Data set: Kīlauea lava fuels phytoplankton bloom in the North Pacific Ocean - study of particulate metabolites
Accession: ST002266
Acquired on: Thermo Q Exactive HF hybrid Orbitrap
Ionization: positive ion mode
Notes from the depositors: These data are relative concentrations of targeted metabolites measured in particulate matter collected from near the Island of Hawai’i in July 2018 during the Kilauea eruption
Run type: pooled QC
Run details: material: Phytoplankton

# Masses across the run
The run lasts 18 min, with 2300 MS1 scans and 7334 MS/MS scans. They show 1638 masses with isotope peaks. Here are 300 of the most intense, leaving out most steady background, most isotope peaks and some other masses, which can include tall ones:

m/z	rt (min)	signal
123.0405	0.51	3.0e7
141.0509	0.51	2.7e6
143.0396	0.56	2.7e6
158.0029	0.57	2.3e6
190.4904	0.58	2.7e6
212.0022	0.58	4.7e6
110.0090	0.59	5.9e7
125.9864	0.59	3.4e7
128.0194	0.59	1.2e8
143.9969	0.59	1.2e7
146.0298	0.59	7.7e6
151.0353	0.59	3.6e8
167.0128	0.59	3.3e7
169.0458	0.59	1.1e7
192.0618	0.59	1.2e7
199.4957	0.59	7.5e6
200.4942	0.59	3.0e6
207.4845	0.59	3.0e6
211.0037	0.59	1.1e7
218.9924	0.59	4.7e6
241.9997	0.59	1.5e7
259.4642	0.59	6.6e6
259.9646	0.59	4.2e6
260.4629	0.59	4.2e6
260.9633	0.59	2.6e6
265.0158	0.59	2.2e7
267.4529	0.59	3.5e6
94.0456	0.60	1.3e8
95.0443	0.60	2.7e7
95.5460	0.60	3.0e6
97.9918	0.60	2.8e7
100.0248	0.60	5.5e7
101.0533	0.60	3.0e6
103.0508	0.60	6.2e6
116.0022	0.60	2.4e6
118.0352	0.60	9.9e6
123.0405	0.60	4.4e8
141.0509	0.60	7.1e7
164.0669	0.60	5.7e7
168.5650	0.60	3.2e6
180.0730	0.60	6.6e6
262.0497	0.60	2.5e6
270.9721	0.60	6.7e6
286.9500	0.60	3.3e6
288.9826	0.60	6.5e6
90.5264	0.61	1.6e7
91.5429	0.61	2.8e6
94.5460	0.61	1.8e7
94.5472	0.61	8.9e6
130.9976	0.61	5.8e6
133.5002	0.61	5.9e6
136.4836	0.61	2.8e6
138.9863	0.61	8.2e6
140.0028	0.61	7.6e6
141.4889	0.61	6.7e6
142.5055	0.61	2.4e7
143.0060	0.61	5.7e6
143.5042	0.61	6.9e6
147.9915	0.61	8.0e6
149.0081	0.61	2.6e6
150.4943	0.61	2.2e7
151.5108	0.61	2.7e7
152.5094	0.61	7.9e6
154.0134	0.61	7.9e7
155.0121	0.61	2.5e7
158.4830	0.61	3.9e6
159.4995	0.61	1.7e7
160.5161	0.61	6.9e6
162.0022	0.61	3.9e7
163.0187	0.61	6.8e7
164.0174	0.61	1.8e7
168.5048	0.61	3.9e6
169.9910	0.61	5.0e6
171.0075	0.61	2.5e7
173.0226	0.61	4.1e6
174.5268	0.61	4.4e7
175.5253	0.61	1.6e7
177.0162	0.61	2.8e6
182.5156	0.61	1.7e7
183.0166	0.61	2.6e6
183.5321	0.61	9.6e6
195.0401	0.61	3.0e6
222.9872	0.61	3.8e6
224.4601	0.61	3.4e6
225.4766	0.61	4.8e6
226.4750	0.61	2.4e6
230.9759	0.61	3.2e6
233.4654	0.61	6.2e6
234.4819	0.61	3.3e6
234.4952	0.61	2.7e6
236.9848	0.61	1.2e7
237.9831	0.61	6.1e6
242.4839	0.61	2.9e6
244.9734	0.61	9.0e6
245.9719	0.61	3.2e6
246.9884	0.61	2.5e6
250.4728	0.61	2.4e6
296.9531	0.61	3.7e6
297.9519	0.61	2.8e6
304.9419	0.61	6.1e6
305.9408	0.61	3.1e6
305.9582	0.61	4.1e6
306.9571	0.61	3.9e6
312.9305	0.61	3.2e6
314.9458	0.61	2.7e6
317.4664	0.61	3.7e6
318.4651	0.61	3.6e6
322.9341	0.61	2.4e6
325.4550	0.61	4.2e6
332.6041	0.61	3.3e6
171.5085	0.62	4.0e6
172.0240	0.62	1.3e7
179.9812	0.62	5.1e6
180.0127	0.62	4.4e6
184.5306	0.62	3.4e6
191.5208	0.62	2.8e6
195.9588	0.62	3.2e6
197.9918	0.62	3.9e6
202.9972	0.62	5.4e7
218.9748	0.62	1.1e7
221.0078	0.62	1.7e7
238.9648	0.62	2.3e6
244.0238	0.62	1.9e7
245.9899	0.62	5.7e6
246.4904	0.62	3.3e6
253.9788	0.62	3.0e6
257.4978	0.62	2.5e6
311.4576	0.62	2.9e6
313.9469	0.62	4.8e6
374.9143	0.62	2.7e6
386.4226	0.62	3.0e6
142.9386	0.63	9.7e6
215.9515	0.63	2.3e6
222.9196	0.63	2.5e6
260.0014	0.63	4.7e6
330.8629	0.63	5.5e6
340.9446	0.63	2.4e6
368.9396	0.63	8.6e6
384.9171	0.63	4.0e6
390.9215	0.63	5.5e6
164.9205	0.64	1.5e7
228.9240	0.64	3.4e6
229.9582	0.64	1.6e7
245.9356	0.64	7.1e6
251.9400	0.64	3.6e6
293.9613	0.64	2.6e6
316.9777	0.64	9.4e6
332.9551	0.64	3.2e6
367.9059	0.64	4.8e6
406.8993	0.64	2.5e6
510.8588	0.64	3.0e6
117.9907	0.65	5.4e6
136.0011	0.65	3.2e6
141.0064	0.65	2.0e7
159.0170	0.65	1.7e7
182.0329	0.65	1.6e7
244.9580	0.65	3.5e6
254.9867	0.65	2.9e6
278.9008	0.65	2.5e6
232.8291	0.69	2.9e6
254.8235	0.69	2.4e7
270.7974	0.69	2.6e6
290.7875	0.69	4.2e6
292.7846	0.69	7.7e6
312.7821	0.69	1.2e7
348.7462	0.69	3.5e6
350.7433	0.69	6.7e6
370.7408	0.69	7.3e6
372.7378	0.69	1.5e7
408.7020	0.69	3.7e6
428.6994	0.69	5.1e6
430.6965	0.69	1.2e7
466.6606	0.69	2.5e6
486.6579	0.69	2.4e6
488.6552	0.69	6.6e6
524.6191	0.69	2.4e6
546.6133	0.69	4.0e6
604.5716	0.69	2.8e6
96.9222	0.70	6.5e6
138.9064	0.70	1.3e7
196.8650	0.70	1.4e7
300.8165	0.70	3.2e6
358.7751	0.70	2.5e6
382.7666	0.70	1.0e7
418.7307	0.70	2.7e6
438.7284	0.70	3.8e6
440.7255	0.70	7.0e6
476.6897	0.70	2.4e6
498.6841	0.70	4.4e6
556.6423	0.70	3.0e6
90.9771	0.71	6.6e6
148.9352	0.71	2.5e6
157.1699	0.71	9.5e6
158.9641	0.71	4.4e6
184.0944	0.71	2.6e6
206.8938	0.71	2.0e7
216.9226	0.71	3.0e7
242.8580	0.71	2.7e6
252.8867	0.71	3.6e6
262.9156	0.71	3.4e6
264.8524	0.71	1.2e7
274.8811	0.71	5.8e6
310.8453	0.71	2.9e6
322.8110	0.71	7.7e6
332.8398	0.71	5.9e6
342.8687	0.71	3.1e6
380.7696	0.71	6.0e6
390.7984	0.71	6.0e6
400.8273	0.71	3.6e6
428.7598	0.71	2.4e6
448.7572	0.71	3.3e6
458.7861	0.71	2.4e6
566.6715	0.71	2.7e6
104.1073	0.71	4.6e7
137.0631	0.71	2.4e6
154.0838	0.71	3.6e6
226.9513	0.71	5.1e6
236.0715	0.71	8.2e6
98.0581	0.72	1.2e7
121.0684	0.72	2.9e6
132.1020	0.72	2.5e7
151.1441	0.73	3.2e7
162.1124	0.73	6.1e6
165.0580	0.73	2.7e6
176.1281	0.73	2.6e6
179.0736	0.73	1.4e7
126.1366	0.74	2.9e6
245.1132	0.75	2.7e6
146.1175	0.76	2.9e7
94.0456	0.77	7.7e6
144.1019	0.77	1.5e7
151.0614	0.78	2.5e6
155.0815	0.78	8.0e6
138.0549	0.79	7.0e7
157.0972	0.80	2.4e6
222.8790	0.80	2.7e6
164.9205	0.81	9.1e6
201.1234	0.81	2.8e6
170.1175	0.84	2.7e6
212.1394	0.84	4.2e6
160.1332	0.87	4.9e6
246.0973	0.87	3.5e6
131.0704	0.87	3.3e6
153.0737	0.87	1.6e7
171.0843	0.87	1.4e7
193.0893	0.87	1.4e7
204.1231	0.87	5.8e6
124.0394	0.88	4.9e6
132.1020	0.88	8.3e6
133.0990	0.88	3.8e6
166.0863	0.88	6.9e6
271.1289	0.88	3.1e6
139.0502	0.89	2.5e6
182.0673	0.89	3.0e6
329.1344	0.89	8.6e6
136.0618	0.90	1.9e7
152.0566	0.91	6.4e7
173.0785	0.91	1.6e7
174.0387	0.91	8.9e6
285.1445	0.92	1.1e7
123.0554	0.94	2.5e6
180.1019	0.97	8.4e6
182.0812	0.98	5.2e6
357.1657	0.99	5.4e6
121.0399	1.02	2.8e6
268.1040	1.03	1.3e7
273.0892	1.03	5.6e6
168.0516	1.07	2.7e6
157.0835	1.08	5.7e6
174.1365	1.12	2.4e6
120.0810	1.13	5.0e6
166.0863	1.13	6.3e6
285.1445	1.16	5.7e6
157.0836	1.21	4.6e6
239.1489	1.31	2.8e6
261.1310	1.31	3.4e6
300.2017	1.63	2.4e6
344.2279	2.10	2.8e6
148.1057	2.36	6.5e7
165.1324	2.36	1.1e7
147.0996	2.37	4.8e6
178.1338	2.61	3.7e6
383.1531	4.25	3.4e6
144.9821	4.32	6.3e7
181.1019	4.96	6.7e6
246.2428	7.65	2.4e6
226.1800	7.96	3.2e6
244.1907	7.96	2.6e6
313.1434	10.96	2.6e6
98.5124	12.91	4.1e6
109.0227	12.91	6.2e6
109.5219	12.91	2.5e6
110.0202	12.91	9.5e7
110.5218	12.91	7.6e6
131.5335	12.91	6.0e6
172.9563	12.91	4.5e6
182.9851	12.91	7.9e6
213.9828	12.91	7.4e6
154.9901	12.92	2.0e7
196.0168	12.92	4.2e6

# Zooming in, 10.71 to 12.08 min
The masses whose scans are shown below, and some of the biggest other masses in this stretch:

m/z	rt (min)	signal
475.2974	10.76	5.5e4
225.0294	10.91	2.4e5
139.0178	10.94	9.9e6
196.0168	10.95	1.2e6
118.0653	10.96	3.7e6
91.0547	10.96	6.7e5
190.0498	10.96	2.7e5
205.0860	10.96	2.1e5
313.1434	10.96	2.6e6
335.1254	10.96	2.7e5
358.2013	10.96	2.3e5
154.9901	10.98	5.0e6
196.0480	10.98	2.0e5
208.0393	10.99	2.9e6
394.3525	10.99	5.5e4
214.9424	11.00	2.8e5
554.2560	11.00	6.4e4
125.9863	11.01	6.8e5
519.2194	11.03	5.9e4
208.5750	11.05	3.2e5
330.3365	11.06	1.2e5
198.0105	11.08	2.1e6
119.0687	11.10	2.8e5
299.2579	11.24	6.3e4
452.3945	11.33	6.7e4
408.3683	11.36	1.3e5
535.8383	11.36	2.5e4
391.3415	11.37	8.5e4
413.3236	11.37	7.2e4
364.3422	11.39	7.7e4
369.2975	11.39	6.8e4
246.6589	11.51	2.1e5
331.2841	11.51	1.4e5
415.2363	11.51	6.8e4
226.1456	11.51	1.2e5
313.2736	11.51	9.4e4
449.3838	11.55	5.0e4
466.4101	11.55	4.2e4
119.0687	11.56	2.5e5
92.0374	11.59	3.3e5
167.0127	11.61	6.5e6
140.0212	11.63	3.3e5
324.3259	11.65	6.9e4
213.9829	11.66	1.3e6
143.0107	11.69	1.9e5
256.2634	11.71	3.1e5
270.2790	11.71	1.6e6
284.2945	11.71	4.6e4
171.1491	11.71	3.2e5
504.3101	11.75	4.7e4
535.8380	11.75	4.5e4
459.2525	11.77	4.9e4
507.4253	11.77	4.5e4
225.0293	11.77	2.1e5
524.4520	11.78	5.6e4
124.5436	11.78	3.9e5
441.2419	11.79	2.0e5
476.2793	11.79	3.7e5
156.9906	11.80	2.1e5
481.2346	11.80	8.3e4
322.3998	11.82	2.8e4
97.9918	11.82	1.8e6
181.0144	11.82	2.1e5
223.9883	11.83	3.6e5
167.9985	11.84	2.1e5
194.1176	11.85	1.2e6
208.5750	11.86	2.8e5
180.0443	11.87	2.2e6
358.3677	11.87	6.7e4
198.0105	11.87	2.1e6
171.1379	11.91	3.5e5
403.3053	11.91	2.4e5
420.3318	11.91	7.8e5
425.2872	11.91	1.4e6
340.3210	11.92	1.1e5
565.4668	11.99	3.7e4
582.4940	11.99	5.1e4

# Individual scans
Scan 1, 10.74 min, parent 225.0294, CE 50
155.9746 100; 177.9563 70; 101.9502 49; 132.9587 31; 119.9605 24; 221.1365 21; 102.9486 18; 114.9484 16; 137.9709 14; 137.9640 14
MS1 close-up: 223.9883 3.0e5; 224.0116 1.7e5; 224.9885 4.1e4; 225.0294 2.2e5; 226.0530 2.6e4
Likely inorganic or metal-containing ion. Estimated probability 0.80.

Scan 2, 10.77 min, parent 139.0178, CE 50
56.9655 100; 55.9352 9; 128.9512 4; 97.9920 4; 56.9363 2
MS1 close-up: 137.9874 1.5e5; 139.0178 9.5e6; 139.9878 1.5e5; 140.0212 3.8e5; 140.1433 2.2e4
Likely inorganic or metal-containing ion. Estimated probability 0.65.

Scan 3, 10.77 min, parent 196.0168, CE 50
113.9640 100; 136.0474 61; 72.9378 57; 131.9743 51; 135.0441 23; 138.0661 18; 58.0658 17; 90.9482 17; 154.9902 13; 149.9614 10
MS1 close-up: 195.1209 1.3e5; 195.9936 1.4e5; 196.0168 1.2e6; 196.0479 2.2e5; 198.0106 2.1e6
Likely inorganic or metal-containing ion. Estimated probability 0.80.

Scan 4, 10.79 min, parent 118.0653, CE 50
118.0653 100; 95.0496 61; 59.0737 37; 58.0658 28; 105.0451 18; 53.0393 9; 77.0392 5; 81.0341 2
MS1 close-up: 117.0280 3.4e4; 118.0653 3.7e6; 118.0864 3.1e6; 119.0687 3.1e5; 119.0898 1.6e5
The ion is C8H8N+.

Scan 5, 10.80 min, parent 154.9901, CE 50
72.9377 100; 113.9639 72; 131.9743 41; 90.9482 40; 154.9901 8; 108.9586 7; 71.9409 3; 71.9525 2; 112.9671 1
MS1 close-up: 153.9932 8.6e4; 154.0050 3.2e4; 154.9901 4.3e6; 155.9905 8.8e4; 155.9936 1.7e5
Likely inorganic or metal-containing ion. Estimated probability 0.80.

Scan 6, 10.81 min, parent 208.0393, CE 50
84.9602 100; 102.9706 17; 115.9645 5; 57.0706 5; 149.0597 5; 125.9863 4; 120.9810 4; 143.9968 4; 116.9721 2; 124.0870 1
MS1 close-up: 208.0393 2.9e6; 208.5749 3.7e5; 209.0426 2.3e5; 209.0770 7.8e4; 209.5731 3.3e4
Likely calcium adduct ion: CaC7H10N3O2+. Estimated probability 0.80.

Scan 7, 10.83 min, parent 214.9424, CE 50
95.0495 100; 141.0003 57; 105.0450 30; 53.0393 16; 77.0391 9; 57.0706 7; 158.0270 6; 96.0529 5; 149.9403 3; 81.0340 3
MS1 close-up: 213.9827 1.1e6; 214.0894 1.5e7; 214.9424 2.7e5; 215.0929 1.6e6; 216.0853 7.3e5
Not annotated. The spectrum may be mixed.

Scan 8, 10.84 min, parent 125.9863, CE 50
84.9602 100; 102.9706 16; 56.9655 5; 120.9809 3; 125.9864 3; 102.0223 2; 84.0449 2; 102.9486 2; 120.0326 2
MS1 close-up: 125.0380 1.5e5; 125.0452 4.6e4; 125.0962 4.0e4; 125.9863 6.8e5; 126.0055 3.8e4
Likely calcium adduct ion: CaC3H4NO2+. Estimated probability 0.65.

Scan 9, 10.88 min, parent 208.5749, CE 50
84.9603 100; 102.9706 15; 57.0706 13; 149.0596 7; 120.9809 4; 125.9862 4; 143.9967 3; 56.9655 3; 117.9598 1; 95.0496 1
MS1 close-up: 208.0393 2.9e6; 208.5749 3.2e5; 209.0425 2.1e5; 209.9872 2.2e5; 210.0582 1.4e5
Likely inorganic or metal-containing ion. Estimated probability 0.80. The spectrum may be mixed.

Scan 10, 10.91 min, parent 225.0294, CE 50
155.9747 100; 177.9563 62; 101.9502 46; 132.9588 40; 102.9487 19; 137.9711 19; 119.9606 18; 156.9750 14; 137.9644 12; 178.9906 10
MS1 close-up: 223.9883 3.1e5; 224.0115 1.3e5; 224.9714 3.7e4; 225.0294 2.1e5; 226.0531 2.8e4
Likely inorganic or metal-containing ion. Estimated probability 0.80.

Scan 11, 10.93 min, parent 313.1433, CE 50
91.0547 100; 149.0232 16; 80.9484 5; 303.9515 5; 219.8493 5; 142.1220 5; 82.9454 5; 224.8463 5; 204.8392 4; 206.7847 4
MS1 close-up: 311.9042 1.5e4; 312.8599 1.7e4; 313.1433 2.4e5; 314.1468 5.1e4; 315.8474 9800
[M+H]+ of C19H20O4; a weak lead is Benzyl butyl phthalate, CCCCOC(=O)c1ccccc1C(=O)OCc1ccccc1 or something close to it. Estimated probability 0.57.
Annotated peaks:
  91.0547 C7H7+
  149.0232 C8H5O3+
Ranked candidates for C19H20O4 [M+H]+:
  0.42 Benzyl butyl phthalate, CCCCOC(=O)c1ccccc1C(=O)OCc1ccccc1
  0.58 not listed

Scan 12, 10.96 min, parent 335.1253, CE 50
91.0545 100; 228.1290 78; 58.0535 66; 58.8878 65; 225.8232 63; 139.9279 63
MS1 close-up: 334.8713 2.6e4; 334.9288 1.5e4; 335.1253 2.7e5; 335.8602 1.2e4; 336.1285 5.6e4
Comes out with scan 11, and the two masses fit one molecule, C19H20O4, as [M+H]+ there and [M+Na]+ here. The ion is then C19H20NaO4+.

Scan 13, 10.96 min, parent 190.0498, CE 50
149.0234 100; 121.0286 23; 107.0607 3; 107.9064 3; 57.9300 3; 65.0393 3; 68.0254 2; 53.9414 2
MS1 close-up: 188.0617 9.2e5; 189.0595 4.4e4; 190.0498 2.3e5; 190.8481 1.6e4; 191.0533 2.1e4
The ion is C10H8NO3+. Estimated probability 0.99.
Annotated peaks:
  121.0286 C7H5O2+ (C3H3NO lost)
  149.0234 C8H5O3+ (C2H3N lost)

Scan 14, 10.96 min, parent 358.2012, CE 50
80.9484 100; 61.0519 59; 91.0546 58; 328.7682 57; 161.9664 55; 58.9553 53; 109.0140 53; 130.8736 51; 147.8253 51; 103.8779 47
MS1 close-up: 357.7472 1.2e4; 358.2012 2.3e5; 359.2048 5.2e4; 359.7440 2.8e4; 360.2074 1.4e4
Ion formula probably C21H28NO4+. This scan alone may not settle the call. Much of the strong signal is not assigned to this ion.

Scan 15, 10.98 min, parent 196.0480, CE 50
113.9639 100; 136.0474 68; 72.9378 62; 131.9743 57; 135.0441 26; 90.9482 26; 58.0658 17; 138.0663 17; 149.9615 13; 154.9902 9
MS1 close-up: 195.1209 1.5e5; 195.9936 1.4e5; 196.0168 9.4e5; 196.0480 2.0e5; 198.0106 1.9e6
Unassigned. The spectrum may be mixed.

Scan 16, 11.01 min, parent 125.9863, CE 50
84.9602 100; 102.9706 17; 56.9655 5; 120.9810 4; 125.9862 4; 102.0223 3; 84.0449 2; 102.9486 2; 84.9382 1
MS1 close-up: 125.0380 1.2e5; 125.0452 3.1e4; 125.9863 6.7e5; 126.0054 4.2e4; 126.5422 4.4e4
Likely calcium adduct ion: CaC3H4NO2+. Estimated probability 0.65.

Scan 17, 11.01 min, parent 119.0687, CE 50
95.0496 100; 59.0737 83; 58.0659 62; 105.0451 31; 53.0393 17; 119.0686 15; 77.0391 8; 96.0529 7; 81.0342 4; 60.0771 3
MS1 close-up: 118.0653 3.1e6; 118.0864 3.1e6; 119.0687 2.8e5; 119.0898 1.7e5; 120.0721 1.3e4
The ion is C8H8N+. What was isolated is the M+1 isotope of that ion.

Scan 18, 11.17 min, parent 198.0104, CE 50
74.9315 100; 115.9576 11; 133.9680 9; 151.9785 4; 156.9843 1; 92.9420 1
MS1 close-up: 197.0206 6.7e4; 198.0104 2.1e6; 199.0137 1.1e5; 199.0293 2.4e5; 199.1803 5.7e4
Likely inorganic or metal-containing ion. Estimated probability 0.80.

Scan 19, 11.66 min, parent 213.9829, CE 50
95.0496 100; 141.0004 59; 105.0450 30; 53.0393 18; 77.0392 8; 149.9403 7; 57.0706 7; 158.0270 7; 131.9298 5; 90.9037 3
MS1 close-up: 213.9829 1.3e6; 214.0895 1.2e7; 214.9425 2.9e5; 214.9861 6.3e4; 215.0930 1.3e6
No annotation. The spectrum may be mixed.

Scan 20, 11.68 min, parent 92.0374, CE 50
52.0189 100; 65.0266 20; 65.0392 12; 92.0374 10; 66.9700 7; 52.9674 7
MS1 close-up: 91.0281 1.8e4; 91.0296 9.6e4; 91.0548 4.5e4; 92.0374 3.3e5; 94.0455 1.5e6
Mass differences fit HCN to 65.0266.

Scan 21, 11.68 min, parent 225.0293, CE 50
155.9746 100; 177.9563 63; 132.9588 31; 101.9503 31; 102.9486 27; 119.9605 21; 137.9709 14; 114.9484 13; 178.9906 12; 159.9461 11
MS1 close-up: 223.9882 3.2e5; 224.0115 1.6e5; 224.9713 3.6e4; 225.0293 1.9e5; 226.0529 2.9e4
Likely inorganic or metal-containing ion. Estimated probability 0.80.

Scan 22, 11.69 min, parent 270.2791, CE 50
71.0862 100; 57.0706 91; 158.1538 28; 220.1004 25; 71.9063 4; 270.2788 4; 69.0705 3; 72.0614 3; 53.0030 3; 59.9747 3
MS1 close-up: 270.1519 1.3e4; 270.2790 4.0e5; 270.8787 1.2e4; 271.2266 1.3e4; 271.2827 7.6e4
Likely formula C17H35NO ([M+H]+, ion C17H36NO+). Estimated probability 0.95.
Annotated peaks:
  57.0706 C4H9+
  71.0862 C5H11+
  158.1538 C9H20NO+
  270.2788 precursor
Ranked candidates for C17H35NO [M+H]+:
  0.28 N,N-bis(2-ethylhexyl)formamide, CCCCC(CC)CN(C=O)CC(CC)CCCC
  0.06 N,N-dioctylformamide, CCCCCCCCN(C=O)CCCCCCCC
  0.04 N-octylnonanamide, CCCCCCCCNC(=O)CCCCCCCC
  0.62 not listed

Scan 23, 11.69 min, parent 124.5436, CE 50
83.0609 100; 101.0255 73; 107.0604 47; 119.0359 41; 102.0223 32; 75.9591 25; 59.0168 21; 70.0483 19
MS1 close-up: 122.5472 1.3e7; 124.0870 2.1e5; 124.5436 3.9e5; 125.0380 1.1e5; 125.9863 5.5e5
Not annotated. The spectrum may be mixed.

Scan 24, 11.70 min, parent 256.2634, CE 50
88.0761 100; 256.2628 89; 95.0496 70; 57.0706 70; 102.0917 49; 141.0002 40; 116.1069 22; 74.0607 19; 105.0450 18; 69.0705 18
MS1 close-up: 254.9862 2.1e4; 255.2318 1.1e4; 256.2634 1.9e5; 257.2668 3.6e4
[M+H]+ of C16H33NO; probably Palmitamide, CCCCCCCCCCCCCCCC(N)=O or a near isomer. Estimated probability 0.77.
Annotated peaks:
  57.0706 C4H9+
  69.0705 C5H9+
  74.0607 C3H8NO+
  88.0761 C4H10NO+
  102.0917 C5H12NO+
  116.1069 C6H14NO+
  256.2628 precursor

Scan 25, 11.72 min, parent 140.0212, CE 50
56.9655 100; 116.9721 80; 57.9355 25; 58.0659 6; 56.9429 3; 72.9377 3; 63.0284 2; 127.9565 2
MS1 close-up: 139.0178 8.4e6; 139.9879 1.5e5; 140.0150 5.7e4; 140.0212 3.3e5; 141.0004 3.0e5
Likely inorganic or metal-containing ion. Estimated probability 0.80.

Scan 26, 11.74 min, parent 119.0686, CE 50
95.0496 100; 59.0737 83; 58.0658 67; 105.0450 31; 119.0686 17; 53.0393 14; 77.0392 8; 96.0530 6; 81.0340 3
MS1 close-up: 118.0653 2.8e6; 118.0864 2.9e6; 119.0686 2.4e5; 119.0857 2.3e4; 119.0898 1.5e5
The ion is C8H8N+. What was isolated is the M+1 isotope of that ion.

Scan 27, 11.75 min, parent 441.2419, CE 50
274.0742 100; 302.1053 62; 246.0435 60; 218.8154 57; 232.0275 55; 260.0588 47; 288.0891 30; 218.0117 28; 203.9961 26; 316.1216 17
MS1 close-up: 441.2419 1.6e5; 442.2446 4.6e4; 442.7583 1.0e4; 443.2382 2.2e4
Ion formula probably C22H37N2O5S+.

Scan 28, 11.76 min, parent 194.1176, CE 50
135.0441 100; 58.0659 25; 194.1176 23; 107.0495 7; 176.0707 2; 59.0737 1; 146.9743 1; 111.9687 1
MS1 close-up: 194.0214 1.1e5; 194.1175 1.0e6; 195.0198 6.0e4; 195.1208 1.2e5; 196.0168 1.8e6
[M]+ of C11H16NO2; best candidate, uncertain: (4-carboxyphenyl)methyl-trimethylazanium, C[N+](C)(C)Cc1ccc(C(=O)O)cc1. Estimated probability 0.58.
Annotated peaks:
  58.0659 C3H8N+
  107.0495 C7H7O+ (C4H9NO lost)
  135.0441 C8H7O2+ (C3H9N lost)
  194.1176 precursor
Ranked candidates for C11H16NO2 [M]+:
  0.58 (4-carboxyphenyl)methyl-trimethylazanium, C[N+](C)(C)Cc1ccc(C(=O)O)cc1
  0.06 (3-carboxyphenyl)methyl-trimethylazanium, C[N+](C)(C)Cc1cccc(C(=O)O)c1
  0.36 not listed

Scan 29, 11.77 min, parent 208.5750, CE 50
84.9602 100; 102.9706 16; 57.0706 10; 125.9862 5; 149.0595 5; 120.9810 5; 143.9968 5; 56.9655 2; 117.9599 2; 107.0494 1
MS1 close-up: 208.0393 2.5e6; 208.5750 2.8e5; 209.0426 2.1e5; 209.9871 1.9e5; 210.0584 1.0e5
Likely inorganic or metal-containing ion. Estimated probability 0.80. The spectrum may be mixed.

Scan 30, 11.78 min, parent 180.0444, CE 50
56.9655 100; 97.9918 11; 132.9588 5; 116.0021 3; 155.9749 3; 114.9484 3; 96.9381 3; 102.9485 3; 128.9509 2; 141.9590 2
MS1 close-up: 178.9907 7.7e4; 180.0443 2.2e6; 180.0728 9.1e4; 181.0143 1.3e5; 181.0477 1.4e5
Likely calcium adduct ion: CaC6H10N3O+. Estimated probability 0.90.

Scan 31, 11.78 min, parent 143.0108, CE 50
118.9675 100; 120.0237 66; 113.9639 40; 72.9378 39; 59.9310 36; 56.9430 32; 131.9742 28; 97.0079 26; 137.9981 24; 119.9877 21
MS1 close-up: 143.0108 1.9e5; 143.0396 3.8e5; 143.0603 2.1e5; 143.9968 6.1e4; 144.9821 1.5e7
Unknown. The spectrum may be mixed.

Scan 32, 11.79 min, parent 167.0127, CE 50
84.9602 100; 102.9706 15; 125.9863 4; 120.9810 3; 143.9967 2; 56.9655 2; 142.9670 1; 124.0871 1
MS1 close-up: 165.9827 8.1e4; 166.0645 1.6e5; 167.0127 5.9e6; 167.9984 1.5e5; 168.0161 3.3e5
Likely calcium adduct ion: CaC5H7N2O2+. Estimated probability 0.89.

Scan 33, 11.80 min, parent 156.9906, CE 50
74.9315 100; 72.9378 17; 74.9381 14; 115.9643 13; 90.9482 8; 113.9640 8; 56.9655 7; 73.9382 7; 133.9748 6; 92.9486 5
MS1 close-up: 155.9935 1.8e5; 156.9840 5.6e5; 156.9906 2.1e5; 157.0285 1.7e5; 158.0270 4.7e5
Likely inorganic or metal-containing ion. Estimated probability 0.80. The spectrum may be mixed.

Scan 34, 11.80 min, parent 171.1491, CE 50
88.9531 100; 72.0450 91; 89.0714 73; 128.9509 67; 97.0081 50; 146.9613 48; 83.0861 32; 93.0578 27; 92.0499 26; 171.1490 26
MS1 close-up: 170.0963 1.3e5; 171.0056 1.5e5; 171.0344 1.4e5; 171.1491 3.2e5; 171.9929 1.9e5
Ion formula probably C9H19N2O+. Much of the strong signal is not assigned to this ion. The spectrum may be mixed.

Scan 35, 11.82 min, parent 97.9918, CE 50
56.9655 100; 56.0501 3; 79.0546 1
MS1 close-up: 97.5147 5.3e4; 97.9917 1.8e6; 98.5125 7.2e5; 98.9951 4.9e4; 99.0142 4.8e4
Likely inorganic or metal-containing ion. This scan alone may not settle the call. Estimated probability 0.78.

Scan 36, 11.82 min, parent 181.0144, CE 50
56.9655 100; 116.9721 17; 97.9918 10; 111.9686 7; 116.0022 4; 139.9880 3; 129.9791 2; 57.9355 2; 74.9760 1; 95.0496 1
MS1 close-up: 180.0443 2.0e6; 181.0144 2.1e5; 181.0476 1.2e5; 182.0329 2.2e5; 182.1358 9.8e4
Likely inorganic or metal-containing ion. Estimated probability 0.80. The spectrum may be mixed.

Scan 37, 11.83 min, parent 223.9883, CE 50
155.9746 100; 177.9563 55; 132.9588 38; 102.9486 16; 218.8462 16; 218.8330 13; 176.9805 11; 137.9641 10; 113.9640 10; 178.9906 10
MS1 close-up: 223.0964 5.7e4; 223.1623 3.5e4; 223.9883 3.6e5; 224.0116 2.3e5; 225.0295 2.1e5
Likely inorganic or metal-containing ion. Estimated probability 0.80.

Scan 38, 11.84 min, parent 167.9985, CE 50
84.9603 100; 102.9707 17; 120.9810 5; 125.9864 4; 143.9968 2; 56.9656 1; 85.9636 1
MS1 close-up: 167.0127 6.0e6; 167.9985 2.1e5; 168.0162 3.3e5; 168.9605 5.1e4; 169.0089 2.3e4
Likely inorganic or metal-containing ion. Estimated probability 0.80. The spectrum may be mixed.

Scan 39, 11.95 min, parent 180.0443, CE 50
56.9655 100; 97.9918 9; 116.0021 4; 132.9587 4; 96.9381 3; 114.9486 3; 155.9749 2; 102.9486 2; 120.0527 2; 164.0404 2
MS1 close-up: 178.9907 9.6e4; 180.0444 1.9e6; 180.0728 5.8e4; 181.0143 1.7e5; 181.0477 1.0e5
Likely calcium adduct ion: CaC6H10N3O+. Estimated probability 0.90.

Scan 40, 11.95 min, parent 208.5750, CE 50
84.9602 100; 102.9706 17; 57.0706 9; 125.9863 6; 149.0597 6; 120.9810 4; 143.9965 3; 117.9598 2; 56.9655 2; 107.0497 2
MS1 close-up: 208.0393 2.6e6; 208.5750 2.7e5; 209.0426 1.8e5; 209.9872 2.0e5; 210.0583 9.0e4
Likely inorganic or metal-containing ion. Estimated probability 0.80. The spectrum may be mixed.

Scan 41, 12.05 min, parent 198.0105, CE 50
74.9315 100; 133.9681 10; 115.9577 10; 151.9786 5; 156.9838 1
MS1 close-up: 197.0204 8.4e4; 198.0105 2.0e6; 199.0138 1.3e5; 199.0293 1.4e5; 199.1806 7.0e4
Likely inorganic or metal-containing ion. Estimated probability 0.80.

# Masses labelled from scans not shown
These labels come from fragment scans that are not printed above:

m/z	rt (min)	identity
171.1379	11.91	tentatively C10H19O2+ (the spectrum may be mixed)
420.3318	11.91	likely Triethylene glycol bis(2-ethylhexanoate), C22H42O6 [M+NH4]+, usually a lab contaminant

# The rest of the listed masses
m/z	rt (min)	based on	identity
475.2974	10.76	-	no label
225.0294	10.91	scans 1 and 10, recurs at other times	probably an inorganic or metal-containing ion (perhaps background, or a peak's tail)
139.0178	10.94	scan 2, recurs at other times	probably an inorganic or metal-containing ion (perhaps background, or a peak's tail)
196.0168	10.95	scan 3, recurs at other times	probably an inorganic or metal-containing ion (perhaps background, or a peak's tail)
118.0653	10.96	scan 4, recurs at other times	probably C8H8N+ (perhaps background, or a peak's tail)
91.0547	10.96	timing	probably an in-source fragment of the molecule that gives 313.1434 (tentatively Benzyl butyl phthalate or an isomer), usually a lab contaminant
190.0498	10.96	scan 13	C10H8NO3+
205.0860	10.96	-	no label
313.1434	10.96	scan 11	tentatively Benzyl butyl phthalate or an isomer, C19H20O4 [M+H]+, usually a lab contaminant
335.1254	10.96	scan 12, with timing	probably [M+Na]+ of the molecule that gives 313.1434 (tentatively Benzyl butyl phthalate or an isomer), usually a lab contaminant
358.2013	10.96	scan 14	tentatively C21H28NO4+ (the spectrum may be mixed)
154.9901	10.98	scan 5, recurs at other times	probably an inorganic or metal-containing ion (perhaps background, or a peak's tail)
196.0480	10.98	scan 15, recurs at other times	no label (perhaps background, or a peak's tail)
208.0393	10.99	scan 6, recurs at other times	probably a calcium adduct ion (perhaps background, or a peak's tail)
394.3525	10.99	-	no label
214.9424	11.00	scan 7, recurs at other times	no label (perhaps background, or a peak's tail)
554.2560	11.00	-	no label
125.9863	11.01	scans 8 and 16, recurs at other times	probably a calcium adduct ion (perhaps background, or a peak's tail)
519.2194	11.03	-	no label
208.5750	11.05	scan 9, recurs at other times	probably an inorganic or metal-containing ion (perhaps background, or a peak's tail)
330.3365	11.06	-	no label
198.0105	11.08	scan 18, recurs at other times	probably an inorganic or metal-containing ion (perhaps background, or a peak's tail)
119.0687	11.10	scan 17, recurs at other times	perhaps an isotope peak of C8H8N+ (perhaps background, or a peak's tail)
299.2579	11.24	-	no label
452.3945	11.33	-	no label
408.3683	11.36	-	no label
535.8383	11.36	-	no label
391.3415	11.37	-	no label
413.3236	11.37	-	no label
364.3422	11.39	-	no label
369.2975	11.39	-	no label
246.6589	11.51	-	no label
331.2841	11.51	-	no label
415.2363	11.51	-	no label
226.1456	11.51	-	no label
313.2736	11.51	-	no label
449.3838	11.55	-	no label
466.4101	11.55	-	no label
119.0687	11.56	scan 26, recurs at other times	perhaps an isotope peak of C8H8N+ (perhaps background, or a peak's tail)
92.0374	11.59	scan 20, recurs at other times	no label (perhaps background, or a peak's tail)
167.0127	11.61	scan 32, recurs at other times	probably a calcium adduct ion (perhaps background, or a peak's tail)
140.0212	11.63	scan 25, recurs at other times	probably an inorganic or metal-containing ion (perhaps background, or a peak's tail)
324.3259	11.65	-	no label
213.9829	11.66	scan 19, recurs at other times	no label (perhaps background, or a peak's tail)
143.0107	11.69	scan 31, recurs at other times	no label (perhaps background, or a peak's tail)
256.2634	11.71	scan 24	likely Palmitamide or an isomer, C16H33NO [M+H]+, usually a lab contaminant
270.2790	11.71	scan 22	probably C17H35NO [M+H]+
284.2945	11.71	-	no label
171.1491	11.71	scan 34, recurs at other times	tentatively C9H19N2O+ (the spectrum may be mixed) (perhaps background, or a peak's tail)
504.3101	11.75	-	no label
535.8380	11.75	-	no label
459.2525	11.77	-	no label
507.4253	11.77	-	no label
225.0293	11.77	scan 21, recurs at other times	probably an inorganic or metal-containing ion (perhaps background, or a peak's tail)
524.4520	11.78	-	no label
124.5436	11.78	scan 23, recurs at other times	no label (perhaps background, or a peak's tail)
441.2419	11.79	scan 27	tentatively C22H37N2O5S+
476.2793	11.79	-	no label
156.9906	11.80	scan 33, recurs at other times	probably an inorganic or metal-containing ion (perhaps background, or a peak's tail)
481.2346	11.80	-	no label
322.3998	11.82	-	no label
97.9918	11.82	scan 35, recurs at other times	probably an inorganic or metal-containing ion (perhaps background, or a peak's tail)
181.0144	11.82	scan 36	probably an inorganic or metal-containing ion
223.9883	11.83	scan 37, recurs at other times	probably an inorganic or metal-containing ion (perhaps background, or a peak's tail)
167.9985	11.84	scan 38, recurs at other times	probably an inorganic or metal-containing ion (perhaps background, or a peak's tail)
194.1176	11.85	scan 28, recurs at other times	tentatively (4-carboxyphenyl)methyl-trimethylazanium, C11H16NO2 [M]+, usually a lab contaminant (perhaps background, or a peak's tail)
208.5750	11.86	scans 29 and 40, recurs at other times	probably an inorganic or metal-containing ion (perhaps background, or a peak's tail)
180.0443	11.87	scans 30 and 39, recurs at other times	probably a calcium adduct ion (perhaps background, or a peak's tail)
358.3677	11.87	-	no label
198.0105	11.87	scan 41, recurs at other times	probably an inorganic or metal-containing ion (perhaps background, or a peak's tail)
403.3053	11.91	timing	probably [M+H]+ of the molecule that gives 420.3318 (likely Triethylene glycol bis(2-ethylhexanoate)), usually a lab contaminant
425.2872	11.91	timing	probably [M+Na]+ of the molecule that gives 420.3318 (likely Triethylene glycol bis(2-ethylhexanoate)), usually a lab contaminant
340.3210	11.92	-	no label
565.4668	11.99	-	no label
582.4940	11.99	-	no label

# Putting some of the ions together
- At 10.96 min, 3 masses probably come from one molecule, tentatively Benzyl butyl phthalate or an isomer (C19H20O4), usually a lab contaminant: 313.1434 [M+H]+, 335.1254 [M+Na]+ and 91.0547 fragment.
- At 11.91 min, 3 masses probably come from one molecule, likely Triethylene glycol bis(2-ethylhexanoate) (C22H42O6), usually a lab contaminant: 420.3318 [M+NH4]+, 403.3053 [M+H]+ and 425.2872 [M+Na]+.